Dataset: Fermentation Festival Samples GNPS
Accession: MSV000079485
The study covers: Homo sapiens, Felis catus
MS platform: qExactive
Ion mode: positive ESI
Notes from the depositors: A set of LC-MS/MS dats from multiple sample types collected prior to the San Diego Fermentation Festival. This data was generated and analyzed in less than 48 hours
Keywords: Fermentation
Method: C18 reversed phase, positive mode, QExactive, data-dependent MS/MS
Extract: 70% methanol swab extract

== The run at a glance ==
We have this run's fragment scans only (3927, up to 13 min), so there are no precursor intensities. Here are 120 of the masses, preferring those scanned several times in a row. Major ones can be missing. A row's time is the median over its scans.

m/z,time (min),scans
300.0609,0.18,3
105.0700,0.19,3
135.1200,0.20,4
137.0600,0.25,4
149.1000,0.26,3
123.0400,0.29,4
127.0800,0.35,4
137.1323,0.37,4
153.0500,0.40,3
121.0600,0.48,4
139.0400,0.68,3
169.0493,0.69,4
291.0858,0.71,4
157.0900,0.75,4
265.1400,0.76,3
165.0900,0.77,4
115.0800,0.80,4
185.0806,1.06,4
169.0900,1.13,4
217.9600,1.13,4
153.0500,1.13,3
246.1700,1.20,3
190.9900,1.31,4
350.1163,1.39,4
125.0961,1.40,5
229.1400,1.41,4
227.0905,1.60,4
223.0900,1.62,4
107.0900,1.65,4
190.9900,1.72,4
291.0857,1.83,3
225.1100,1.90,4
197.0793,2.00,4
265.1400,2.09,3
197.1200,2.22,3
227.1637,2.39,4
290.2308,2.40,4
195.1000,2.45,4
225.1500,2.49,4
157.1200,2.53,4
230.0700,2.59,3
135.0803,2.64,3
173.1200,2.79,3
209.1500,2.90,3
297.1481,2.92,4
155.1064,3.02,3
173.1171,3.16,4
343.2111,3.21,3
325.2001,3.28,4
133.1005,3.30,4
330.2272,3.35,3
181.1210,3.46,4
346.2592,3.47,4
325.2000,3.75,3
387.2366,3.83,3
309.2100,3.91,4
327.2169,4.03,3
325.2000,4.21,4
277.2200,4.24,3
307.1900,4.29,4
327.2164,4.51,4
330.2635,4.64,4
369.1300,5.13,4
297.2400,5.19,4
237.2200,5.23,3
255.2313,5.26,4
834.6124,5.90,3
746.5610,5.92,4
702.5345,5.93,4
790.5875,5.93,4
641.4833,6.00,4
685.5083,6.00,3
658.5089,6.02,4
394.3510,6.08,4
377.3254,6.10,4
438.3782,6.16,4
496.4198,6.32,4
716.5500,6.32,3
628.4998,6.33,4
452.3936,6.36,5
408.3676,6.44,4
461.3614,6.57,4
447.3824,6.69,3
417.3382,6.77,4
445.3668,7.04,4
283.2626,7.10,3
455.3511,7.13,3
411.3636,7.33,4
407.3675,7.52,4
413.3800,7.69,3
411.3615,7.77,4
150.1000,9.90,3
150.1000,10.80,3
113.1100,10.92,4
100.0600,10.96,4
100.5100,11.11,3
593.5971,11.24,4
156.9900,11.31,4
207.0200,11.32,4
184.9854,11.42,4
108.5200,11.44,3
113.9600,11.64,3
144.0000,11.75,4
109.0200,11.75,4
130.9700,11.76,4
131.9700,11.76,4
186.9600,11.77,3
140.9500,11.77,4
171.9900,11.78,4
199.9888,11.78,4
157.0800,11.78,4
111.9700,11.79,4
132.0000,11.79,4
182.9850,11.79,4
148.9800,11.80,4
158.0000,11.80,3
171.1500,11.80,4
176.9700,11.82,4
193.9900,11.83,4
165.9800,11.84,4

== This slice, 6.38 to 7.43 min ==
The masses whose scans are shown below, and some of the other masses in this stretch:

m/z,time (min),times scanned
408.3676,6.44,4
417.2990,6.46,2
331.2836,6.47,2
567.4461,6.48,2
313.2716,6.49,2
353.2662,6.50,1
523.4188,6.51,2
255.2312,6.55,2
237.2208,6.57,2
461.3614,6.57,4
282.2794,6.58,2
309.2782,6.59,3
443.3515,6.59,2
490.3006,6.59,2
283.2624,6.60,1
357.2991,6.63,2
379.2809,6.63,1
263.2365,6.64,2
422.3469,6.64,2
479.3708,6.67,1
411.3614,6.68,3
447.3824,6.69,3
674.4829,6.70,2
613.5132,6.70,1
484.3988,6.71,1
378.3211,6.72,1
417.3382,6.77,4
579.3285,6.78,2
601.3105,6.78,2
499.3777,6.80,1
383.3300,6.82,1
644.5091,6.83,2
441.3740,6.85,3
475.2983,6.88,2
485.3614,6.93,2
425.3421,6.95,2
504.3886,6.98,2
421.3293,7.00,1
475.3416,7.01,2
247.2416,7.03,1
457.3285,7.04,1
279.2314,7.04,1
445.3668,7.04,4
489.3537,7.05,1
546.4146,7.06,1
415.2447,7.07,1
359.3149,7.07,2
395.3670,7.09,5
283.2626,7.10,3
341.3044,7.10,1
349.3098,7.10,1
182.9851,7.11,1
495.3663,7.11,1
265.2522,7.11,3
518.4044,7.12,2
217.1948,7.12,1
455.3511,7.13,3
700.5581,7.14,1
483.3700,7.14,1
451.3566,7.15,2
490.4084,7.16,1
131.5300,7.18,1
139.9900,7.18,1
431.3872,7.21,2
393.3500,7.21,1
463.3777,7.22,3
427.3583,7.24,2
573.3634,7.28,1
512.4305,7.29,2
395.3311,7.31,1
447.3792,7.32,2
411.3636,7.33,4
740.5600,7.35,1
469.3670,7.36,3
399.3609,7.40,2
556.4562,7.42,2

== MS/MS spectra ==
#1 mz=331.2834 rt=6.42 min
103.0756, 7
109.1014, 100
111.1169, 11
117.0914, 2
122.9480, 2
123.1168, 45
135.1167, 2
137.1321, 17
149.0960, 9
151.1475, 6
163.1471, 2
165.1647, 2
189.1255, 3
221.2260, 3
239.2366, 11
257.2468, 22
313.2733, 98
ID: Tentative: MG 16:0 (C19H38O4, [M+H]+).
Fragment ions: 109.1014 C8H13+; 111.1169 C8H15+; 123.1168 C9H15+; 135.1167 C10H15+; 137.1321 C10H17+; 151.1475 C11H19+; 221.2260 C16H29+; 239.2366 C16H31O+ (C3H8O3 lost); 257.2468 C16H33O2+ (C3H6O2 lost); 313.2733 C19H37O3+ (H2O lost)

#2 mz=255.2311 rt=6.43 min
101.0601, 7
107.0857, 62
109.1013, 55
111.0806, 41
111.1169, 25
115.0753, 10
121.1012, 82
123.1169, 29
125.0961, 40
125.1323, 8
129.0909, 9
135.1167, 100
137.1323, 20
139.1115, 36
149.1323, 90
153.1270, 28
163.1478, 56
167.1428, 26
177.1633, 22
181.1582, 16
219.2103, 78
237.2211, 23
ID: Tentative: FA 16:1 (C16H30O2, [M+H]+).
Fragment ions: 107.0857 C8H11+; 109.1013 C8H13+; 111.0806 C7H11O+; 111.1169 C8H15+; 115.0753 C6H11O2+; 123.1169 C9H15+; 125.0961 C8H13O+; 125.1323 C9H17+; 129.0909 C7H13O2+; 135.1167 C10H15+; 137.1323 C10H17+; 139.1115 C9H15O+; 153.1270 C10H17O+; 167.1428 C11H19O+ (C5H12O lost); 177.1633 C13H21+; 181.1582 C12H21O+ (C4H10O lost)

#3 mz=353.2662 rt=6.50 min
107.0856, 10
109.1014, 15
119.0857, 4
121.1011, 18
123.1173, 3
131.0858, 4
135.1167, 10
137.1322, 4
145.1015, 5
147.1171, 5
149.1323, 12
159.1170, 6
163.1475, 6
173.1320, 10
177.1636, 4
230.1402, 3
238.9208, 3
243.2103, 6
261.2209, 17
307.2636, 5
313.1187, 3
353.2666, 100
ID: Appears at about the same time as scan 1, and together they fit one molecule, C19H38O4, as [M+H]+ there and [M+Na]+ here. Without that clue: Level 3: C21H36O4 | [M+H]+ | MG 18:3 or isomer.
Fragment ions: 107.0856 C8H11+; 109.1014 C8H13+; 119.0857 C9H11+; 123.1173 C9H15+; 131.0858 C10H11+; 135.1167 C10H15+; 137.1322 C10H17+; 145.1015 C11H13+; 147.1171 C11H15+; 149.1323 C11H17+; 159.1170 C12H15+; 163.1475 C12H19+; 173.1320 C13H17+; 177.1636 C13H21+; 243.2103 C18H27+; 261.2209 C18H29O+ (C3H8O3 lost); 353.2666 precursor

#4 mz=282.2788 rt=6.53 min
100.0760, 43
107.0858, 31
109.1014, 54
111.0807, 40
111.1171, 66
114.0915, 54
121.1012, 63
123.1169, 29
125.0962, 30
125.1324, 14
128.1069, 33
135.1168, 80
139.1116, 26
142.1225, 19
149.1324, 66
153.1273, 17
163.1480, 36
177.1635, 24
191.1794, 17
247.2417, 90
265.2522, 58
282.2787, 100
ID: Tentative: FA 18:1 amide (C18H35NO, [M+H]+). The chain is known only by its carbons and double bonds.
Fragment ions: 100.0760 C5H10NO+; 107.0858 C8H11+; 109.1014 C8H13+; 111.0807 C7H11O+; 111.1171 C8H15+; 114.0915 C6H12NO+; 123.1169 C9H15+; 125.0962 C8H13O+; 125.1324 C9H17+; 128.1069 C7H14NO+; 135.1168 C10H15+; 139.1116 C9H15O+; 142.1225 C8H16NO+; 149.1324 C11H17+; 153.1273 C10H17O+; 247.2417 C18H31+ (H2O + NH3 lost); 265.2522 C18H33O+ (NH3 lost); 282.2787 precursor

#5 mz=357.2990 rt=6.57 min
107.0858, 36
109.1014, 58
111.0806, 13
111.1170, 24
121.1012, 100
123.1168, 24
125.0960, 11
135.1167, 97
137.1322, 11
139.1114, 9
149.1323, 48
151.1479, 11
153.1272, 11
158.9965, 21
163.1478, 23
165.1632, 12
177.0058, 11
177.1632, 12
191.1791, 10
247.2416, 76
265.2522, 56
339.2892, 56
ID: [M+H]+ of C21H40O4. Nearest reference: MG 18:1; the fit is partial.
Fragment ions: 107.0858 C8H11+; 109.1014 C8H13+; 111.0806 C7H11O+; 111.1170 C8H15+; 123.1168 C9H15+; 125.0960 C8H13O+; 135.1167 C10H15+; 137.1322 C10H17+; 139.1114 C9H15O+; 149.1323 C11H17+; 151.1479 C11H19+; 153.1272 C10H17O+; 163.1478 C12H19+; 165.1632 C12H21+; 177.1632 C13H21+; 191.1791 C14H23+; 247.2416 C18H31+; 265.2522 C18H33O+ (C3H8O3 lost); 339.2892 C21H39O3+ (H2O lost)

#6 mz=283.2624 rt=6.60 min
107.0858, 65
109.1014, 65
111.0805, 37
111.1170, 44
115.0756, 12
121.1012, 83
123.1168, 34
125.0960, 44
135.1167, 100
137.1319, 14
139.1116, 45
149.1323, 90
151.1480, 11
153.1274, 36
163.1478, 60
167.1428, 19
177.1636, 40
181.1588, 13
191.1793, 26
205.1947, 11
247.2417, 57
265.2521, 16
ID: C18H34O2, [M+H]+: FA 18:1 or an isomer (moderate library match).
Fragment ions: 107.0858 C8H11+; 109.1014 C8H13+; 111.0805 C7H11O+; 111.1170 C8H15+; 115.0756 C6H11O2+; 123.1168 C9H15+; 125.0960 C8H13O+; 135.1167 C10H15+; 137.1319 C10H17+; 139.1116 C9H15O+; 149.1323 C11H17+; 151.1480 C11H19+; 153.1274 C10H17O+; 167.1428 C11H19O+; 181.1588 C12H21O+; 205.1947 C15H25+; 247.2417 C18H31+ (2 H2O lost); 265.2521 C18H33O+ (H2O lost)

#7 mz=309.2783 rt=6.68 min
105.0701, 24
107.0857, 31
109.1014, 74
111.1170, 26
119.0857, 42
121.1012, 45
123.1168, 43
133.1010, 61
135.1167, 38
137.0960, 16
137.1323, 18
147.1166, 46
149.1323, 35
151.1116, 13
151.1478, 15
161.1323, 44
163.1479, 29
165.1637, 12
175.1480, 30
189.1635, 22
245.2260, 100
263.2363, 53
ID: Tentative: FA 18:2 ethyl ester (C20H36O2, [M+H]+).
Fragment ions: 105.0701 C8H9+; 107.0857 C8H11+; 109.1014 C8H13+; 111.1170 C8H15+; 119.0857 C9H11+; 123.1168 C9H15+; 133.1010 C10H13+; 135.1167 C10H15+; 137.0960 C9H13O+; 137.1323 C10H17+; 147.1166 C11H15+; 149.1323 C11H17+; 151.1478 C11H19+; 161.1323 C12H17+; 163.1479 C12H19+; 165.1637 C12H21+; 245.2260 C18H29+; 263.2363 C18H31O+ (C2H6O lost)

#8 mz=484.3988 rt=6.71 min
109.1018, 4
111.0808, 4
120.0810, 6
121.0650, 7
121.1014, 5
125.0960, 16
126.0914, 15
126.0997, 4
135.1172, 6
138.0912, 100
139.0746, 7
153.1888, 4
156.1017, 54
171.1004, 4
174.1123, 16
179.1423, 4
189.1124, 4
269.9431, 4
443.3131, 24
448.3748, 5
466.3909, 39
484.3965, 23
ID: Low-mass fragments fit 174.1123 C8H16NO3+, 156.1017 C8H14NO2+, 138.0912 C8H12NO+, 135.1172 C10H15+, 126.0914 C7H12NO+, 125.0960 C8H13O+, 121.0650 C8H9O+, 120.0810 C8H10N+. Formula: undetermined. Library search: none.

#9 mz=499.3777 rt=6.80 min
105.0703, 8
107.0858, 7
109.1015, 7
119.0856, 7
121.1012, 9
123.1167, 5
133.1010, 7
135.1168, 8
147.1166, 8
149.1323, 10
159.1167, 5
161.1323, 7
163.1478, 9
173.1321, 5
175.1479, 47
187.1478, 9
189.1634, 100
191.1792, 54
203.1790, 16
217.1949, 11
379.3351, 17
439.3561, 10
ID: [M+H]+ of C32H50O4. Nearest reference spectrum Ursolic acid 3-acetate, O=C(O)C12CCC(C)C(C)C1C1=CCC3C4(C)CCC(OC(C)=O)C(C)(C)C4CCC3(C)C1(C)CC2; the fit is partial, so an isomer is as likely. The spectrum does not separate it from Oleanolic acid 3-acetate (CC(=O)OC1CCC2(C)C(CCC3(C)C2CC=C2C4CC(C)(C)CCC4(C(=O)O)CCC23C)C1(C)C).
Fragment ions: 105.0703 C8H9+; 107.0858 C8H11+; 109.1015 C8H13+; 119.0856 C9H11+; 123.1167 C9H15+; 133.1010 C10H13+; 135.1168 C10H15+; 147.1166 C11H15+; 149.1323 C11H17+; 159.1167 C12H15+; 161.1323 C12H17+; 163.1478 C12H19+; 175.1479 C13H19+; 189.1634 C14H21+; 191.1792 C14H23+; 203.1790 C15H23+; 217.1949 C16H25+; 439.3561 C30H47O2+ (C2H4O2 lost)

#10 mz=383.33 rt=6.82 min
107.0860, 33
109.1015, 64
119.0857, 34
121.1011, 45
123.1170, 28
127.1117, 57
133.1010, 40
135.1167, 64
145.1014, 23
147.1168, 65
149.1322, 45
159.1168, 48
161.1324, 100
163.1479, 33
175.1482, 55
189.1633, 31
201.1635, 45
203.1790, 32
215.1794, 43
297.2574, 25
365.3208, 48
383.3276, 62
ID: 24-oxocholesterol (LMST01010133), C27H44O2, [M+H-H2O]+, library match (level 2). SMILES CC(C)C(=O)CCC(C)C1CCC2C3CC=C4CC(O)CCC4(C)C3CCC12C.
Fragment ions: 107.0860 C8H11+; 109.1015 C8H13+; 119.0857 C9H11+; 123.1170 C9H15+; 127.1117 C8H15O+ (piece *C(C)CCC(=O)C(C)C); 133.1010 C10H13+; 135.1167 C10H15+; 145.1014 C11H13+; 147.1168 C11H15+; 149.1322 C11H17+; 159.1168 C12H15+; 161.1324 C12H17+; 163.1479 C12H19+; 175.1482 C13H19+; 189.1633 C14H21+; 201.1635 C15H21+; 203.1790 C15H23+; 215.1794 C16H23+; 297.2574 C22H33+ (C5H10O lost); 365.3208 C27H41+ (H2O lost); 383.3276 precursor

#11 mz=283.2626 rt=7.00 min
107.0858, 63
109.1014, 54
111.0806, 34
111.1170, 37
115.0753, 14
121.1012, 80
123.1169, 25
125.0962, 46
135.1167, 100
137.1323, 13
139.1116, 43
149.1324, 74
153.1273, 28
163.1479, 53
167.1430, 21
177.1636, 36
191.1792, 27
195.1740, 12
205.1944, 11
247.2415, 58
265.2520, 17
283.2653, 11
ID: C18H34O2, [M+H]+: FA 18:1 or an isomer (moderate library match). Double-bond position and branching are not determined.
Fragment ions: 107.0858 C8H11+; 109.1014 C8H13+; 111.0806 C7H11O+; 111.1170 C8H15+; 115.0753 C6H11O2+; 123.1169 C9H15+; 125.0962 C8H13O+; 135.1167 C10H15+; 137.1323 C10H17+; 139.1116 C9H15O+; 149.1324 C11H17+; 153.1273 C10H17O+; 167.1430 C11H19O+; 195.1740 C13H23O+ (C5H12O lost); 205.1944 C15H25+; 247.2415 C18H31+ (2 H2O lost); 265.2520 C18H33O+ (H2O lost); 283.2653 precursor

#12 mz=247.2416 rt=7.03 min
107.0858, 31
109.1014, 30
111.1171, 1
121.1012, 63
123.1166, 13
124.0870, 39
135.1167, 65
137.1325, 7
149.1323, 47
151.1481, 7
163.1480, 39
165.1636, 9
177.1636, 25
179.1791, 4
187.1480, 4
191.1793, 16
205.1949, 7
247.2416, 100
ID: Elutes with scan 11, and the two masses fit one molecule, C18H34O2, as [M+H]+ there and [M+H-2H2O]+ here. Without that clue: Low-mass fragments fit 165.1636 C12H21+, 163.1480 C12H19+, 151.1481 C11H19+, 149.1323 C11H17+, 137.1325 C10H17+, 135.1167 C10H15+, 123.1166 C9H15+, 109.1014 C8H13+, 107.0858 C8H11+. Formula: undetermined. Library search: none.

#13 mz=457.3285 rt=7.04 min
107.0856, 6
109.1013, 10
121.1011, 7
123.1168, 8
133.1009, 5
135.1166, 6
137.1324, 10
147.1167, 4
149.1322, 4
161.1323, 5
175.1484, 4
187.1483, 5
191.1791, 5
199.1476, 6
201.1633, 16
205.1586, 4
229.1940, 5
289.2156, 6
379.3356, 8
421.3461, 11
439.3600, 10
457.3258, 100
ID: Low-mass fragments fit 161.1323 C12H17+, 149.1322 C11H17+, 147.1167 C11H15+, 137.1324 C10H17+, 135.1166 C10H15+, 133.1009 C10H13+, 123.1168 C9H15+, 109.1013 C8H13+, 107.0856 C8H11+. Formula: undetermined. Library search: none.

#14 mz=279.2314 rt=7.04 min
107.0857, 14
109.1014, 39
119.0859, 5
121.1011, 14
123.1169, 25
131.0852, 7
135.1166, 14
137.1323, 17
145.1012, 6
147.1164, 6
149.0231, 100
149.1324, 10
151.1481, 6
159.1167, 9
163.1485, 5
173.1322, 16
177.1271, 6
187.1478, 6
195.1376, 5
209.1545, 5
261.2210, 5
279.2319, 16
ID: Low-mass fragments fit 163.1485 C12H19+, 151.1481 C11H19+, 149.1324 C11H17+, 147.1164 C11H15+, 137.1323 C10H17+, 135.1166 C10H15+, 123.1169 C9H15+, 119.0859 C9H11+, 109.1014 C8H13+, 107.0857 C8H11+. Formula: undetermined. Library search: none.

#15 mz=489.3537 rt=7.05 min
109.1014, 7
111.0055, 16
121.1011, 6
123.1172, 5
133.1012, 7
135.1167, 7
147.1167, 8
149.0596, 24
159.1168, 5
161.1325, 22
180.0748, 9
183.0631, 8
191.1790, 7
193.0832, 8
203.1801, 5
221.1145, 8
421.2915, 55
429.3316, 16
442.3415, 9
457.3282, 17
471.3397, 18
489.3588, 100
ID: Low-mass fragments fit 161.1325 C12H17+, 159.1168 C12H15+, 147.1167 C11H15+, 135.1167 C10H15+, 133.1012 C10H13+, 123.1172 C9H15+, 109.1014 C8H13+. Formula: undetermined. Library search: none.

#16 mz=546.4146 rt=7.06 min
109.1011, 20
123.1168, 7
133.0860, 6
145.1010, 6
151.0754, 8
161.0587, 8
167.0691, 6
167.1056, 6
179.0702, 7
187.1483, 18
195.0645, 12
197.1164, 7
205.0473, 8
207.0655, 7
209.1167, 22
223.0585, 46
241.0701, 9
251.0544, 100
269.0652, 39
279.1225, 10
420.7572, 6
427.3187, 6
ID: Low-mass fragments fit 151.0754 C9H11O2+, 145.1010 C11H13+, 133.0860 C6H13O3+, 123.1168 C9H15+, 109.1011 C8H13+. Formula: undetermined. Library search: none.

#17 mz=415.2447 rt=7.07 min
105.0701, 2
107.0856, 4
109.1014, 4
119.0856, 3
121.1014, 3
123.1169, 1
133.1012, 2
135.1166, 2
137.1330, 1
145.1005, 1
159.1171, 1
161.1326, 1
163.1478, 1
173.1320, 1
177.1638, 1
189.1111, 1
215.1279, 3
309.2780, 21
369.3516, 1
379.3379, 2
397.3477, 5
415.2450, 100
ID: Low-mass fragments fit 173.1320 C13H17+, 145.1005 C11H13+, 135.1166 C10H15+, 133.1012 C10H13+, 123.1169 C9H15+, 119.0856 C9H11+, 109.1014 C8H13+, 107.0856 C8H11+, 105.0701 C8H9+. Formula: undetermined. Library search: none.

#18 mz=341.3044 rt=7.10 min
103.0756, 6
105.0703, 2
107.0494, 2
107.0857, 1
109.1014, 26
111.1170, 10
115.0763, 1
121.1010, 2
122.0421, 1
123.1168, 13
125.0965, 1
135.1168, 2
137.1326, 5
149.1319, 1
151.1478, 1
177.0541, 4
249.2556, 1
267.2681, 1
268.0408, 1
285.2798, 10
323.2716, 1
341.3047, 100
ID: Low-mass fragments fit 137.1326 C10H17+, 135.1168 C10H15+, 123.1168 C9H15+, 111.1170 C8H15+, 109.1014 C8H13+, 107.0857 C8H11+, 107.0494 C7H7O+, 105.0703 C8H9+, 103.0756 C5H11O2+. Formula: undetermined. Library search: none.

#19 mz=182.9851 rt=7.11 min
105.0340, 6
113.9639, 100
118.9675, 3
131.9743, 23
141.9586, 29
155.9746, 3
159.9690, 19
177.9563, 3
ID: Reads as inorganic or metal-containing ion. (p = 0.80)

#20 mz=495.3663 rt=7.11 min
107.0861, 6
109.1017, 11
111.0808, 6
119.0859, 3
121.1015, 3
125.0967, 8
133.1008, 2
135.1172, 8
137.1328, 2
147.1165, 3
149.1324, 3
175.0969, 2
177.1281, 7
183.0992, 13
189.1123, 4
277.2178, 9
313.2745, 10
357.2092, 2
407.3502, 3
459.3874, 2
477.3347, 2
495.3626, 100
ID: Low-mass fragments fit 149.1324 C11H17+, 147.1165 C11H15+, 137.1328 C10H17+, 135.1172 C10H15+, 133.1008 C10H13+, 119.0859 C9H11+, 111.0808 C7H11O+, 109.1017 C8H13+, 107.0861 C8H11+. Formula: undetermined. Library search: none.

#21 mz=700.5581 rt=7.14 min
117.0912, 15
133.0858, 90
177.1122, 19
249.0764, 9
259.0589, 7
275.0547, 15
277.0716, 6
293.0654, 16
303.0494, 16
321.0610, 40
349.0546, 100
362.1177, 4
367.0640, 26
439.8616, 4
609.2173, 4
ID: Low-mass fragments fit 133.0858 C6H13O3+, 117.0912 C6H13O2+. Formula: undetermined. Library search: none.

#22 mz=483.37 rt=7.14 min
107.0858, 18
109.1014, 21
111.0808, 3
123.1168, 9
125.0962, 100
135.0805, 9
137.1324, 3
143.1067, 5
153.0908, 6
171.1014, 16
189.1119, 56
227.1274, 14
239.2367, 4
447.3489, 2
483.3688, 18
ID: Low-mass fragments fit 171.1014 C9H15O3+, 143.1067 C8H15O2+, 135.0805 C9H11O+, 125.0962 C8H13O+, 123.1168 C9H15+, 109.1014 C8H13+, 107.0858 C8H11+. Formula: undetermined. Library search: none.

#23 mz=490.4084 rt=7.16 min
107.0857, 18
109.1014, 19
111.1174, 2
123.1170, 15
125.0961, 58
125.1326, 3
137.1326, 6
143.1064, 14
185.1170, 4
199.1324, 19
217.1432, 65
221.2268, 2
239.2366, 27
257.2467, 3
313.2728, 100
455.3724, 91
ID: Low-mass fragments fit 143.1064 C8H15O2+, 137.1326 C10H17+, 125.0961 C8H13O+, 123.1170 C9H15+, 109.1014 C8H13+, 107.0857 C8H11+. Formula: undetermined. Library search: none.

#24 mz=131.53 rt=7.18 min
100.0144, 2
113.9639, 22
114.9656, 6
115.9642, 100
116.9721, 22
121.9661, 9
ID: Reads as inorganic or metal-containing ion. (p = 0.80)

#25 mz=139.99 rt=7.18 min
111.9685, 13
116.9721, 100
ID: Reads as inorganic or metal-containing ion. (p = 0.80)

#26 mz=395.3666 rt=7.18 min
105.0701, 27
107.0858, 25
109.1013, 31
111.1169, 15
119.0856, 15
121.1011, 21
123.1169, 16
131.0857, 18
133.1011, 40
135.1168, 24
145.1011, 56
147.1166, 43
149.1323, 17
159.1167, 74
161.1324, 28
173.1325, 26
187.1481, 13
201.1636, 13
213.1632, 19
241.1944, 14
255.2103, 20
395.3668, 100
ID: Low-mass fragments fit 173.1325 C13H17+, 161.1324 C12H17+, 159.1167 C12H15+, 149.1323 C11H17+, 147.1166 C11H15+, 145.1011 C11H13+, 135.1168 C10H15+, 133.1011 C10H13+, 131.0857 C10H11+, 123.1169 C9H15+, 119.0856 C9H11+, 111.1169 C8H15+, 109.1013 C8H13+, 107.0858 C8H11+, 105.0701 C8H9+. Formula: undetermined. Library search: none.

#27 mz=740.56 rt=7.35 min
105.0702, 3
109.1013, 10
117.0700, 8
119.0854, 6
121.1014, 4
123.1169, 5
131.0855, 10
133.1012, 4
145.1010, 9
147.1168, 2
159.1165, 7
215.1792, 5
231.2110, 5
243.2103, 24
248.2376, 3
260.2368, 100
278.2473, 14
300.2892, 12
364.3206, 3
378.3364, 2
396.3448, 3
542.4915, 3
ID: Low-mass fragments fit 159.1165 C12H15+, 145.1010 C11H13+, 131.0855 C10H11+, 123.1169 C9H15+, 119.0854 C9H11+, 117.0700 C9H9+, 109.1013 C8H13+. Formula: undetermined. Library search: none.

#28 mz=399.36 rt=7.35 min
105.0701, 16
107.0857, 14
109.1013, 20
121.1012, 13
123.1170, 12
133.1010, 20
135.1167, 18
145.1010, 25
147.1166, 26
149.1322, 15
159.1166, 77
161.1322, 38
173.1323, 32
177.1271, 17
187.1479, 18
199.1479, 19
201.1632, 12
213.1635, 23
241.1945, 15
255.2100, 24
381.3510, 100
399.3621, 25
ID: Formula C28H46O, ion [M+H]+. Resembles Brassicasterol (CC(C)C(C)C=CC(C)C1CCC2C3CC=C4CC(O)CCC4(C)C3CCC12C) but not peak for peak; possibly an isomer.
Fragment ions: 107.0857 C8H11+; 133.1010 C10H13+; 135.1167 C10H15+; 145.1010 C11H13+; 147.1166 C11H15+; 149.1322 C11H17+; 159.1166 C12H15+; 161.1322 C12H17+; 173.1323 C13H17+; 177.1271 C12H17O+; 187.1479 C14H19+; 199.1479 C15H19+; 201.1632 C15H21+; 213.1635 C16H21+; 255.2100 C19H27+; 381.3510 C28H45+ (H2O lost); 399.3621 precursor

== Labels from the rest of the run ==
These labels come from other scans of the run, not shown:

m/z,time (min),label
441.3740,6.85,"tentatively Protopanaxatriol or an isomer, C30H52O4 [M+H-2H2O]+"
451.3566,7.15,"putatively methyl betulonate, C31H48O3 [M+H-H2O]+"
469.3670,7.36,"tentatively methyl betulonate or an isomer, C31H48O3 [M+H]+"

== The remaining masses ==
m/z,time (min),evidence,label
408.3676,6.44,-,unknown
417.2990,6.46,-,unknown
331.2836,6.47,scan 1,"tentatively MG 16:0 or an isomer, C19H38O4 [M+H]+"
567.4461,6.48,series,"likely a PEG-type polymer or detergent, in a series 44.026 Da apart in neutral mass"
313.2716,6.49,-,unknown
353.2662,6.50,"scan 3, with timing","tentatively MG 18:3 or an isomer, C21H36O4 [M+H]+, though it may just be [M+Na]+ of the molecule that gives 331.2836 (tentatively MG 16:0 or an isomer)"
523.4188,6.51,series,"likely a PEG-type polymer or detergent, in a series 44.026 Da apart in neutral mass"
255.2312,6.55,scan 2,"tentatively FA 16:1 or an isomer, C16H30O2 [M+H]+"
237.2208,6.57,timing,probably [M+H-H2O]+ of the molecule that gives 255.2312 (tentatively FA 16:1 or an isomer)
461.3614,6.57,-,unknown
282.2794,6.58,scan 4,"tentatively FA 18:1 amide or an isomer, C18H35NO [M+H]+, usually a lab contaminant"
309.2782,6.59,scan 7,"tentatively FA 18:2 ethyl ester or an isomer, C20H36O2 [M+H]+"
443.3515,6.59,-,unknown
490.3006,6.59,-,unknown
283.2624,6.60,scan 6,"tentatively FA 18:1 or an isomer, C18H34O2 [M+H]+"
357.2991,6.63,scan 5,"tentatively MG 18:1 or an isomer, C21H40O4 [M+H]+"
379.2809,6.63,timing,probably [M+Na]+ of the molecule that gives 357.2991 (tentatively MG 18:1 or an isomer)
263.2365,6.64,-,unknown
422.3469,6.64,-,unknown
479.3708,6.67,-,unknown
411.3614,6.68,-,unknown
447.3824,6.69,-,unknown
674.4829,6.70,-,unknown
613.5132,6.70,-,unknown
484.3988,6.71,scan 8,unknown
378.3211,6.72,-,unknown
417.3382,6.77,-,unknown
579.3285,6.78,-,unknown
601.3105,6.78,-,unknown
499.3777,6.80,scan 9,"tentatively Ursolic acid 3-acetate or an isomer, C32H50O4 [M+H]+"
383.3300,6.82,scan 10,"putatively 24-oxocholesterol (LMST01010133), C27H44O2 [M+H-H2O]+"
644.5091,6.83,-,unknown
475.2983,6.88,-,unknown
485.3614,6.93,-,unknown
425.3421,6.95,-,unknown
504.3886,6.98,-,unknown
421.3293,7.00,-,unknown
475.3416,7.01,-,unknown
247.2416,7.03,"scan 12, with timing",probably [M+H-2H2O]+ of the molecule that gives 283.2626 (tentatively FA 18:1 or an isomer)
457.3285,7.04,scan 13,unknown
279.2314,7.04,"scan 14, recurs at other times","unknown (perhaps background, or a peak's tail)"
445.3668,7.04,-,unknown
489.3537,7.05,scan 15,unknown
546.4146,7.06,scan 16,unknown
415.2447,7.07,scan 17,unknown
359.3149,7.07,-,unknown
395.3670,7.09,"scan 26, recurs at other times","unknown (perhaps background, or a peak's tail)"
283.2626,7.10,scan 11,"tentatively FA 18:1 or an isomer, C18H34O2 [M+H]+"
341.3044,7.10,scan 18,unknown
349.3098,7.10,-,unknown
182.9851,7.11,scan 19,probably an inorganic or metal-containing ion
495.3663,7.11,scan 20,unknown
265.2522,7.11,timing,probably [M+H-H2O]+ of the molecule that gives 283.2626 (tentatively FA 18:1 or an isomer)
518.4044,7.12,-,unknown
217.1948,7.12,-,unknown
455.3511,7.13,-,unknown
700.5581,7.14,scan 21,unknown
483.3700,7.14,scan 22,unknown
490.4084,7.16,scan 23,unknown
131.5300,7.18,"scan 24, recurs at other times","probably an inorganic or metal-containing ion (perhaps background, or a peak's tail)"
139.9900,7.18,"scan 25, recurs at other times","probably an inorganic or metal-containing ion (perhaps background, or a peak's tail)"
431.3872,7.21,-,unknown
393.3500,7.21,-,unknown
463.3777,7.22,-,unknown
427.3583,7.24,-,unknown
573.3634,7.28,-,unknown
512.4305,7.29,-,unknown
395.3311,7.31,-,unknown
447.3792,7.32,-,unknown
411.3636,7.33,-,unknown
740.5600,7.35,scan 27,unknown
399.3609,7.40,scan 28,"tentatively Brassicasterol or an isomer, C28H46O [M+H]+"
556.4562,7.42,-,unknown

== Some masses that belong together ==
- At 6.55 min, 2 masses probably come from one molecule, tentatively FA 16:1 or an isomer (C16H30O2): 255.2312 [M+H]+ and 237.2208 [M+H-H2O]+.
- At 6.63 min, 2 masses probably come from one molecule, tentatively MG 18:1 or an isomer (C21H40O4): 357.2991 [M+H]+ and 379.2809 [M+Na]+.
- At 7.10 min, 3 masses probably come from one molecule, tentatively FA 18:1 or an isomer (C18H34O2): 283.2626 [M+H]+, 265.2522 [M+H-H2O]+ and 247.2416 [M+H-2H2O]+.